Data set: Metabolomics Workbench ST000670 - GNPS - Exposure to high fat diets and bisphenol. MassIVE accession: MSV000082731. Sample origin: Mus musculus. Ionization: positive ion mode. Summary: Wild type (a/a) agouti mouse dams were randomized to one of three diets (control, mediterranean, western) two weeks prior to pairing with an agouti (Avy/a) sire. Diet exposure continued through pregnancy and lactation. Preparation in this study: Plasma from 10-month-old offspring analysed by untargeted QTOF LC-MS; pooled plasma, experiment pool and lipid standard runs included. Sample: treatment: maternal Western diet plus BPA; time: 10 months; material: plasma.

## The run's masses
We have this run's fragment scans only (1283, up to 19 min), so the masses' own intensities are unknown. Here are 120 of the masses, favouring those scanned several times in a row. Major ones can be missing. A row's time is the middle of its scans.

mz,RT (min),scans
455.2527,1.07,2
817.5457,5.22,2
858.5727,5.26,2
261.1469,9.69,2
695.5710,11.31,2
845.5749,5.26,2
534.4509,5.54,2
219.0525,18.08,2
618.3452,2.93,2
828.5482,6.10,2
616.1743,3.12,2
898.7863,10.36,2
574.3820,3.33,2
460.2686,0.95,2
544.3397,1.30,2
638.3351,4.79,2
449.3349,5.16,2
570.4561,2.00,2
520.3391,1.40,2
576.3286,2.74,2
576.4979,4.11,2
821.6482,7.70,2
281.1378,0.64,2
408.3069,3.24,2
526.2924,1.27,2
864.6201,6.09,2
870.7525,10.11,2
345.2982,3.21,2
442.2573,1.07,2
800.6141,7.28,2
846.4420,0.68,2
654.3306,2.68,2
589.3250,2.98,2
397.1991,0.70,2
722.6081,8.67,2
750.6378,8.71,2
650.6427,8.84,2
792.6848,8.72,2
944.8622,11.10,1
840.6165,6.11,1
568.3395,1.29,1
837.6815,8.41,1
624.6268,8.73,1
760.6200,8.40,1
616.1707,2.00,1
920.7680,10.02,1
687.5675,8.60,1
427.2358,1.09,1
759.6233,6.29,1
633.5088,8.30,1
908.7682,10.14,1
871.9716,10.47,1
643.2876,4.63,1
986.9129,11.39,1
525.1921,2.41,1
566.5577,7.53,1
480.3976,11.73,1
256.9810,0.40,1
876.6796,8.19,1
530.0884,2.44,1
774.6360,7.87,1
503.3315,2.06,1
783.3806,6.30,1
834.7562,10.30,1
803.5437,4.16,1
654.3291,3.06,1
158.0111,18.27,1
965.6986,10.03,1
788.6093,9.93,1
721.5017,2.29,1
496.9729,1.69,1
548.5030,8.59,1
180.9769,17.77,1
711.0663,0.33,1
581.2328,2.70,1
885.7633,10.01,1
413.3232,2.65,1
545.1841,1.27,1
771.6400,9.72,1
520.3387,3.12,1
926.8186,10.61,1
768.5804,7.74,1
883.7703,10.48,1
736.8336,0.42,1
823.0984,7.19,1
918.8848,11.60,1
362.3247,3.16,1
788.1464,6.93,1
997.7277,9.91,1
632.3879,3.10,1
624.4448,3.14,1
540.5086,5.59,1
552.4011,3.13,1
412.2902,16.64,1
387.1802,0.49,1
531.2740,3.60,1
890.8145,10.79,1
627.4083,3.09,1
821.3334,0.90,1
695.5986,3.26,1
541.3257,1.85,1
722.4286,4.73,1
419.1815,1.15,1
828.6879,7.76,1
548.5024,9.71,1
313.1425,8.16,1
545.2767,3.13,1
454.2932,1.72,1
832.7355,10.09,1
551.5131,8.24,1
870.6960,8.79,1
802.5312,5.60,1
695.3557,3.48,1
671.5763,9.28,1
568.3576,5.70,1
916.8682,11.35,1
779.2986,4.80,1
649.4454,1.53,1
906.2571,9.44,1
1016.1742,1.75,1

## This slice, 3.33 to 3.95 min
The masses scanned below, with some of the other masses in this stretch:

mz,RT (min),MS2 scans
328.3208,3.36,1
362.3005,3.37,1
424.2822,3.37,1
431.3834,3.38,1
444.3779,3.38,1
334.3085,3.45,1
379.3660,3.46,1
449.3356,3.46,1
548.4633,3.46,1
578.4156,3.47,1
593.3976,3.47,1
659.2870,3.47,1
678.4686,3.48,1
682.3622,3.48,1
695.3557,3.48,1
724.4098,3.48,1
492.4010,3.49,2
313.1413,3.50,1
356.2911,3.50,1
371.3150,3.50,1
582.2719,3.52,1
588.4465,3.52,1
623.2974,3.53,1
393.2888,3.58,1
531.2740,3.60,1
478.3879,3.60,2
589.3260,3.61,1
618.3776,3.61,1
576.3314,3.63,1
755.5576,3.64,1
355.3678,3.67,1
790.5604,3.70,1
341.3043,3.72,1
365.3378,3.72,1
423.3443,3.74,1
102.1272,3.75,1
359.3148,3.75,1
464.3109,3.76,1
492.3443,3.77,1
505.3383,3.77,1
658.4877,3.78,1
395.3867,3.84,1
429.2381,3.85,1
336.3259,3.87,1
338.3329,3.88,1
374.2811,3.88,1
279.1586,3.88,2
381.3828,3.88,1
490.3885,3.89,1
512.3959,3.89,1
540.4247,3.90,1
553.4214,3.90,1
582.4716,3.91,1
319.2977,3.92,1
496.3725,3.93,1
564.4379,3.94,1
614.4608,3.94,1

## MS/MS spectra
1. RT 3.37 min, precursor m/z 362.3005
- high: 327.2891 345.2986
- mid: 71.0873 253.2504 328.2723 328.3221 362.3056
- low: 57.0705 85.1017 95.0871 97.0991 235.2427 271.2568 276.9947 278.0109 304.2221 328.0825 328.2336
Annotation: Formula candidates: C18H40N3O4+ 0.25.

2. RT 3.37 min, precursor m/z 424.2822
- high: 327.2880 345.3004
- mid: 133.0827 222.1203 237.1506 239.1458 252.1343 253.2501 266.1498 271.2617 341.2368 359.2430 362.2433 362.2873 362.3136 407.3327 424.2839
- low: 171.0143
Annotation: Ion formula probably C20H43NO6P+. (p = 0.79).
Peak formulas, by exact mass:
m/z 252.1343 C10H23NO4P+
m/z 253.2501 C17H33O+
m/z 266.1498 C11H25NO4P+
m/z 271.2617 C17H35O2+
m/z 327.2880 C20H39O3+
m/z 362.2433 C18H37NO4P+
m/z 424.2839 precursor

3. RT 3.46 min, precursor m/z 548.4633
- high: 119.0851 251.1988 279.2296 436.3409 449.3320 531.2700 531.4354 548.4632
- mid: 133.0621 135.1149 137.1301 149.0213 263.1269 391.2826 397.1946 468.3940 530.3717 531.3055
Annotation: Losses from the precursor: NH3 to 531.4354. Small ions: 119.0851 C9H11+.

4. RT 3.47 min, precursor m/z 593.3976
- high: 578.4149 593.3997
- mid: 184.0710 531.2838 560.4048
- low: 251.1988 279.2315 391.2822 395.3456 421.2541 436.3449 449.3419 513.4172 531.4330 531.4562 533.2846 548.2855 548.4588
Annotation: Ion formula probably C32H58NaO8+. Another ion of the same compound would help confirm this. Some main peaks are unassigned, so the spectrum may be mixed.

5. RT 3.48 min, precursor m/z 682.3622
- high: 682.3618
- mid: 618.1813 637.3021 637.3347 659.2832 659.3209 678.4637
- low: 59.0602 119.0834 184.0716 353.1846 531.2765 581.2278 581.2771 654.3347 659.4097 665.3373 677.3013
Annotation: Losses from the precursor: C2H7N to 637.3021. Small ions: 59.0602 C2H7N2+.

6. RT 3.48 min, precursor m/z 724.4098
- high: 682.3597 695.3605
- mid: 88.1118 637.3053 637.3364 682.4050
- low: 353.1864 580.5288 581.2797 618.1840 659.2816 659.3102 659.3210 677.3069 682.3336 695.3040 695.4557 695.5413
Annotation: Losses from the precursor: C3H6 to 682.3597. Small ions: 88.1118 C5H14N+.

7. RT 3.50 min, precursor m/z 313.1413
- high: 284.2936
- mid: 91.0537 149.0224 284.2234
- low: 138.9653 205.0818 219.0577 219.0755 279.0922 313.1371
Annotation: Ion formula probably C19H21O4+. This scan alone may not settle the call. Some main peaks are unassigned, so the spectrum may be mixed.

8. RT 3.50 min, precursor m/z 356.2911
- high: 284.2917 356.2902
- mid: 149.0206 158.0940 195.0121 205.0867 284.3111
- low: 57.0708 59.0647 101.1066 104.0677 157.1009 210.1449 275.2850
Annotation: Tentatively the lipid FA 22:3 amide (C22H39NO, [M+Na]+). Another ion of the same compound would help confirm this. (p = 0.61).
Peak formulas, by exact mass:
m/z 158.0940 C9H13NNa+
m/z 284.2917 C18H38NO+
m/z 356.2902 precursor

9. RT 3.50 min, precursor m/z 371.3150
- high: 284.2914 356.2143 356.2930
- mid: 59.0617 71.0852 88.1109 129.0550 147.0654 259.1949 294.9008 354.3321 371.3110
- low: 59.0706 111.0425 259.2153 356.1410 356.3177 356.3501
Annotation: Ion formula C22H43O4+; adduct and structure open. This scan alone may not settle the call.

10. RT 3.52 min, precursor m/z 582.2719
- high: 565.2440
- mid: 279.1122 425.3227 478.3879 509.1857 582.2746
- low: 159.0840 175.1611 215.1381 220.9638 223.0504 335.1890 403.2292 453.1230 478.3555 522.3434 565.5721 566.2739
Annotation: Ion formula probably C29H46NO7P2+. (p = 0.59).
Peak formulas, by exact mass:
m/z 453.1230 C21H27O7P2+
m/z 509.1857 C25H35O7P2+
m/z 565.2440 C29H43O7P2+
m/z 582.2746 precursor

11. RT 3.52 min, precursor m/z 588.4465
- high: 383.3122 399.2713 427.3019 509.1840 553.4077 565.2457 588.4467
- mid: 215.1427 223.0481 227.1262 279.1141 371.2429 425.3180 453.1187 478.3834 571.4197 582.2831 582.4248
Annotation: Ion formula C32H62NO8+; adduct and structure open. This scan alone may not settle the call. (p = 0.95).
Peak formulas, by exact mass:
m/z 215.1427 C15H19O+
m/z 227.1262 C12H19O4+
m/z 371.2429 C20H35O6+
m/z 383.3122 C23H43O4+
m/z 399.2713 C22H39O6+
m/z 427.3019 C24H43O6+
m/z 553.4077 C32H57O7+
m/z 571.4197 C32H59O8+
m/z 588.4467 precursor

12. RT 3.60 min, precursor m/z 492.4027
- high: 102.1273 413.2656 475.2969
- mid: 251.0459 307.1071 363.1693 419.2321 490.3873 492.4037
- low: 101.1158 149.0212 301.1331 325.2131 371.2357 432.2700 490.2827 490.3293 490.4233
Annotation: Ion formula probably C30H54NO4+. This scan alone may not settle the call. (p = 0.78).
Peak formulas, by exact mass:
m/z 102.1273 C6H16N+
m/z 492.4037 precursor

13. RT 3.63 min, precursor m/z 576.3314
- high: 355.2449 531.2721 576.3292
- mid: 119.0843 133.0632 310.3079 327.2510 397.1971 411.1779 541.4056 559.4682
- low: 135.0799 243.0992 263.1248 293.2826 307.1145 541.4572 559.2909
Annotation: Losses from the precursor: C2H7N to 531.2721. Formula candidates: C35H46NO6+ 0.18; C28H51NO9P+ 0.10.

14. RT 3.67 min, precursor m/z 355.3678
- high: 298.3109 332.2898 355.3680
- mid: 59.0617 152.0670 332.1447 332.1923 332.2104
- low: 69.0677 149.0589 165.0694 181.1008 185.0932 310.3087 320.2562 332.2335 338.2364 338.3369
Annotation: Ion formula probably C22H47N2O+. This scan alone may not settle the call. (p = 0.88).
Peak formulas, by exact mass:
m/z 298.3109 C19H40NO+
m/z 355.3680 precursor
Structure candidates for C22H46N2O [M+H]+, most likely first:
N-[2-(dimethylamino)ethyl]octadecanamide, CCCCCCCCCCCCCCCCCC(=O)NCCN(C)C: 0.31
N-[2-(dimethylamino)ethyl]-16-methylheptadecanamide, CC(C)CCCCCCCCCCCCCCC(=O)NCCN(C)C: 0.05
other: 0.64

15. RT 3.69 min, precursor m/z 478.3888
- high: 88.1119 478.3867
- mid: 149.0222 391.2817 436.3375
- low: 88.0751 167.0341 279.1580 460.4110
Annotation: Ion formula probably C29H52NO4+. (p = 0.83).
Peak formulas, by exact mass:
m/z 88.0751 C4H10NO+
m/z 88.1119 C5H14N+
m/z 149.0222 C8H5O3+
m/z 391.2817 C24H39O4+
m/z 436.3375 C26H46NO4+
m/z 478.3867 precursor

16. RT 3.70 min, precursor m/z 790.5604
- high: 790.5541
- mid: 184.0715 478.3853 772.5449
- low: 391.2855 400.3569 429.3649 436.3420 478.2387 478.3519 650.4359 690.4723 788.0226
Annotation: Ion formula probably C42H81NO10P+. (p = 0.90).
Peak formulas, by exact mass:
m/z 184.0715 C5H15NO4P+
m/z 400.3569 C27H46NO+
m/z 436.3420 C26H46NO4+
m/z 478.3519 C28H48NO5+
m/z 478.3853 C29H52NO4+
m/z 690.4723 C36H69NO9P+
m/z 772.5449 C42H79NO9P+
m/z 790.5541 precursor

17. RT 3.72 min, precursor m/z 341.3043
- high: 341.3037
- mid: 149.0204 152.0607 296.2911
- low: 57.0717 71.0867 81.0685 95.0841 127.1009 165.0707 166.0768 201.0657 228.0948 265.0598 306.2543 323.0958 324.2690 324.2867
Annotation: Ion formula probably C21H41O3+. Another ion of the same compound would help confirm this.

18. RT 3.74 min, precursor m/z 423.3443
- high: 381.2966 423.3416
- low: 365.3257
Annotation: Ion formula probably C24H48NaO4+. (p = 0.84).
Peak formulas, by exact mass:
m/z 381.2966 C21H42NaO4+
m/z 423.3416 precursor

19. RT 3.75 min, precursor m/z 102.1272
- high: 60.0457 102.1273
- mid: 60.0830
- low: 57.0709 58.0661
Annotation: Ion formula probably C6H16N+.

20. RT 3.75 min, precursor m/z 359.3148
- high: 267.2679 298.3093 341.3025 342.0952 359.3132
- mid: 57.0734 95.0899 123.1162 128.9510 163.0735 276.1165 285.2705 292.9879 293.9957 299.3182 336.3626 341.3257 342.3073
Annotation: Likely the lipid MG 18:0 (C21H42O4, [M+H]+).

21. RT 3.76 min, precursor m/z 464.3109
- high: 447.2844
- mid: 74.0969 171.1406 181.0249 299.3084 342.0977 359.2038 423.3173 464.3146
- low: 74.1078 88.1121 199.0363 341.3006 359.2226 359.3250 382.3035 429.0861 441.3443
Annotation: Losses from the precursor: NH3 to 447.2844. Formula candidates: C25H42N3O5+ 0.63. If C25H42N3O5+: fragment formulas: 447.2844 C25H39N2O5+, 181.0249 C7H5N2O4+, 74.0969 C4H12N+.

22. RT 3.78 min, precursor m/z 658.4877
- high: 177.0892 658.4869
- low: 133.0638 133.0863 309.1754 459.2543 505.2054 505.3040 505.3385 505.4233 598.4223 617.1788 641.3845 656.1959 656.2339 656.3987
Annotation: Formula candidates: C36H68NO9+ 0.40.

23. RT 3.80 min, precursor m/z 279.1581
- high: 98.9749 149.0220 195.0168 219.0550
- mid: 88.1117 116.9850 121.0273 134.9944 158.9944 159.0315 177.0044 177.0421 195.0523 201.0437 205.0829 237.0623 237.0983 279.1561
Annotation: C16H23O4+; most likely C16H22O4 as [M+H]+. No structure assigned.

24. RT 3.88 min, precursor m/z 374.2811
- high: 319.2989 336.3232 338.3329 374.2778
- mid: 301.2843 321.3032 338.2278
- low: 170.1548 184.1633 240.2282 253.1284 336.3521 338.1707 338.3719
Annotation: Ion formula probably C22H41KNO+. Another ion of the same compound would help confirm this. Some main peaks are unassigned, so the spectrum may be mixed.

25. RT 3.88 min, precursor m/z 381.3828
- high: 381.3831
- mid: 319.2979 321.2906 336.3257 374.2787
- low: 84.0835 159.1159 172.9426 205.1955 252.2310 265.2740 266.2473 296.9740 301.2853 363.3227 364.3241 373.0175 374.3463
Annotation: Ion formula probably C24H49N2O+.

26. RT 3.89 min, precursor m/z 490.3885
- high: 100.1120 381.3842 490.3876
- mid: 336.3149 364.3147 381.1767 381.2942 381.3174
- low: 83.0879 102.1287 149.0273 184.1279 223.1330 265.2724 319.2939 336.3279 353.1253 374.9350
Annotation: Ion formula probably C30H52NO4+. This scan alone may not settle the call.

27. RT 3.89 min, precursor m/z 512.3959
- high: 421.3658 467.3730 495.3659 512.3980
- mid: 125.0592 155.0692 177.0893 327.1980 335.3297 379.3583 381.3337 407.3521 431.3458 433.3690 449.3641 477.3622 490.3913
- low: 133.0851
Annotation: Losses from the precursor: NH3 to 495.3659, CH3NO to 467.3730. Formula candidates: C29H54NO6+ 0.73. If right, neutral C29H50O6, [M+NH4]+. If C29H54NO6+: assigned ions: 495.3659 C29H51O6+, 467.3730 C28H51O5+, 449.3641 C28H49O4+, 433.3690 C28H49O3+, 421.3658 C27H49O3+, 407.3521 C26H47O3+, 381.3337 C24H45O3+, 379.3583 C25H47O2+, 335.3297 C23H43O+, 177.0893 C11H13O2+, 155.0692 C8H11O3+, 125.0592 C7H9O2+.

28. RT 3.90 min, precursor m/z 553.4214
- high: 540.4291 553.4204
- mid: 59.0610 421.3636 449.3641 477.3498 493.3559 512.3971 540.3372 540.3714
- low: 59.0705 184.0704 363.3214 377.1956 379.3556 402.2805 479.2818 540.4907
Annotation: Ion formula C31H57N2O6+; adduct and structure open. Another ion of the same compound would help confirm this.

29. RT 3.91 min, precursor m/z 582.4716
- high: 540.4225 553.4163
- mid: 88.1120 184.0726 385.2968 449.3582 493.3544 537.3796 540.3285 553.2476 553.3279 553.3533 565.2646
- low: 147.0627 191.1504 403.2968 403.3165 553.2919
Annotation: Losses from the precursor: C3H6 to 540.4225. Small ions: 88.1120 C5H14N+.

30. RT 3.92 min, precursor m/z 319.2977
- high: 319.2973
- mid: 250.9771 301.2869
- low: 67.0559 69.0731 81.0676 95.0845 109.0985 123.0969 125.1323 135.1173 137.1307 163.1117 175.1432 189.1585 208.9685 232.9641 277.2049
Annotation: Ion formula probably C22H39O+.

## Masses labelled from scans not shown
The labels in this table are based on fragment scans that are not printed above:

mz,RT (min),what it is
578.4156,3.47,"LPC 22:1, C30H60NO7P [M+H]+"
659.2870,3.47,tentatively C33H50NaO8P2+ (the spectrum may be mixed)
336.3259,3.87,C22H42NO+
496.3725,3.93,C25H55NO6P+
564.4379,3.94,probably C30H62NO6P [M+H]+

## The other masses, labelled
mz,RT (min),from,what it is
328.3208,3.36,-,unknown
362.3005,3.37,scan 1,unknown
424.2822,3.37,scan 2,tentatively C20H43NO6P+
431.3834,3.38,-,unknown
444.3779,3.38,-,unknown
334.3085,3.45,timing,"probably [M+H]+ of the molecule that gives 356.2911 (tentatively FA 22:3 amide), usually a lab contaminant"
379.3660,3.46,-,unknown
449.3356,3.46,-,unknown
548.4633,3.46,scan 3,unknown
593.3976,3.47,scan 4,tentatively C32H58NaO8+ (the spectrum may be mixed)
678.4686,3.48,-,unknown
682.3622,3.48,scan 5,unknown
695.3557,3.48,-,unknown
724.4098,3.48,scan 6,unknown
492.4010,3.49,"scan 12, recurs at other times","tentatively C30H54NO4+ (perhaps background, or a peak's tail)"
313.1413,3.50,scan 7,tentatively C19H21O4+ (the spectrum may be mixed)
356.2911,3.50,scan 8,"tentatively FA 22:3 amide, C22H39NO [M+Na]+, usually a lab contaminant"
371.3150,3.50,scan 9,probably C22H43O4+
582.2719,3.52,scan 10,tentatively C29H46NO7P2+
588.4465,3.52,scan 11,probably C32H62NO8+
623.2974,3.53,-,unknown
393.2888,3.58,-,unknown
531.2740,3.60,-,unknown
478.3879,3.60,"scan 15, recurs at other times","tentatively C29H52NO4+ (perhaps background, or a peak's tail)"
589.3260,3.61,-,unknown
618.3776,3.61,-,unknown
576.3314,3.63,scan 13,unknown
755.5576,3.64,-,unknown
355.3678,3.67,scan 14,tentatively C22H47N2O+
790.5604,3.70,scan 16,tentatively C42H81NO10P+
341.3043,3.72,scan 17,tentatively C21H41O3+
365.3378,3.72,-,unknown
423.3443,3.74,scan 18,tentatively C24H48NaO4+
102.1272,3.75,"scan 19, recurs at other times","tentatively C6H16N+ (perhaps background, or a peak's tail)"
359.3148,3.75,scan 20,"likely MG 18:0, C21H42O4 [M+H]+"
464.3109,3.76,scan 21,unknown
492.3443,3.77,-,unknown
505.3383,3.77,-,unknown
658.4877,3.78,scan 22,unknown
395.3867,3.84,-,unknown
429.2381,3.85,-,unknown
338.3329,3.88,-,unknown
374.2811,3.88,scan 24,tentatively C22H41KNO+ (the spectrum may be mixed)
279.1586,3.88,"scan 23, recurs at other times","probably C16H22O4 [M+H]+ (perhaps background, or a peak's tail)"
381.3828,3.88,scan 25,tentatively C24H49N2O+
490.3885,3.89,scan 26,tentatively C30H52NO4+
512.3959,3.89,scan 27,unknown
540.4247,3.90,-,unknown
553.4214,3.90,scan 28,probably C31H57N2O6+
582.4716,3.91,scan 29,unknown
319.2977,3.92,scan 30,tentatively C22H39O+
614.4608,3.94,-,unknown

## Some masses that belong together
- At 3.50 min, 2 masses probably come from one molecule, tentatively FA 22:3 amide (C22H39NO), usually a lab contaminant: 356.2911 [M+Na]+ and 334.3085 [M+H]+.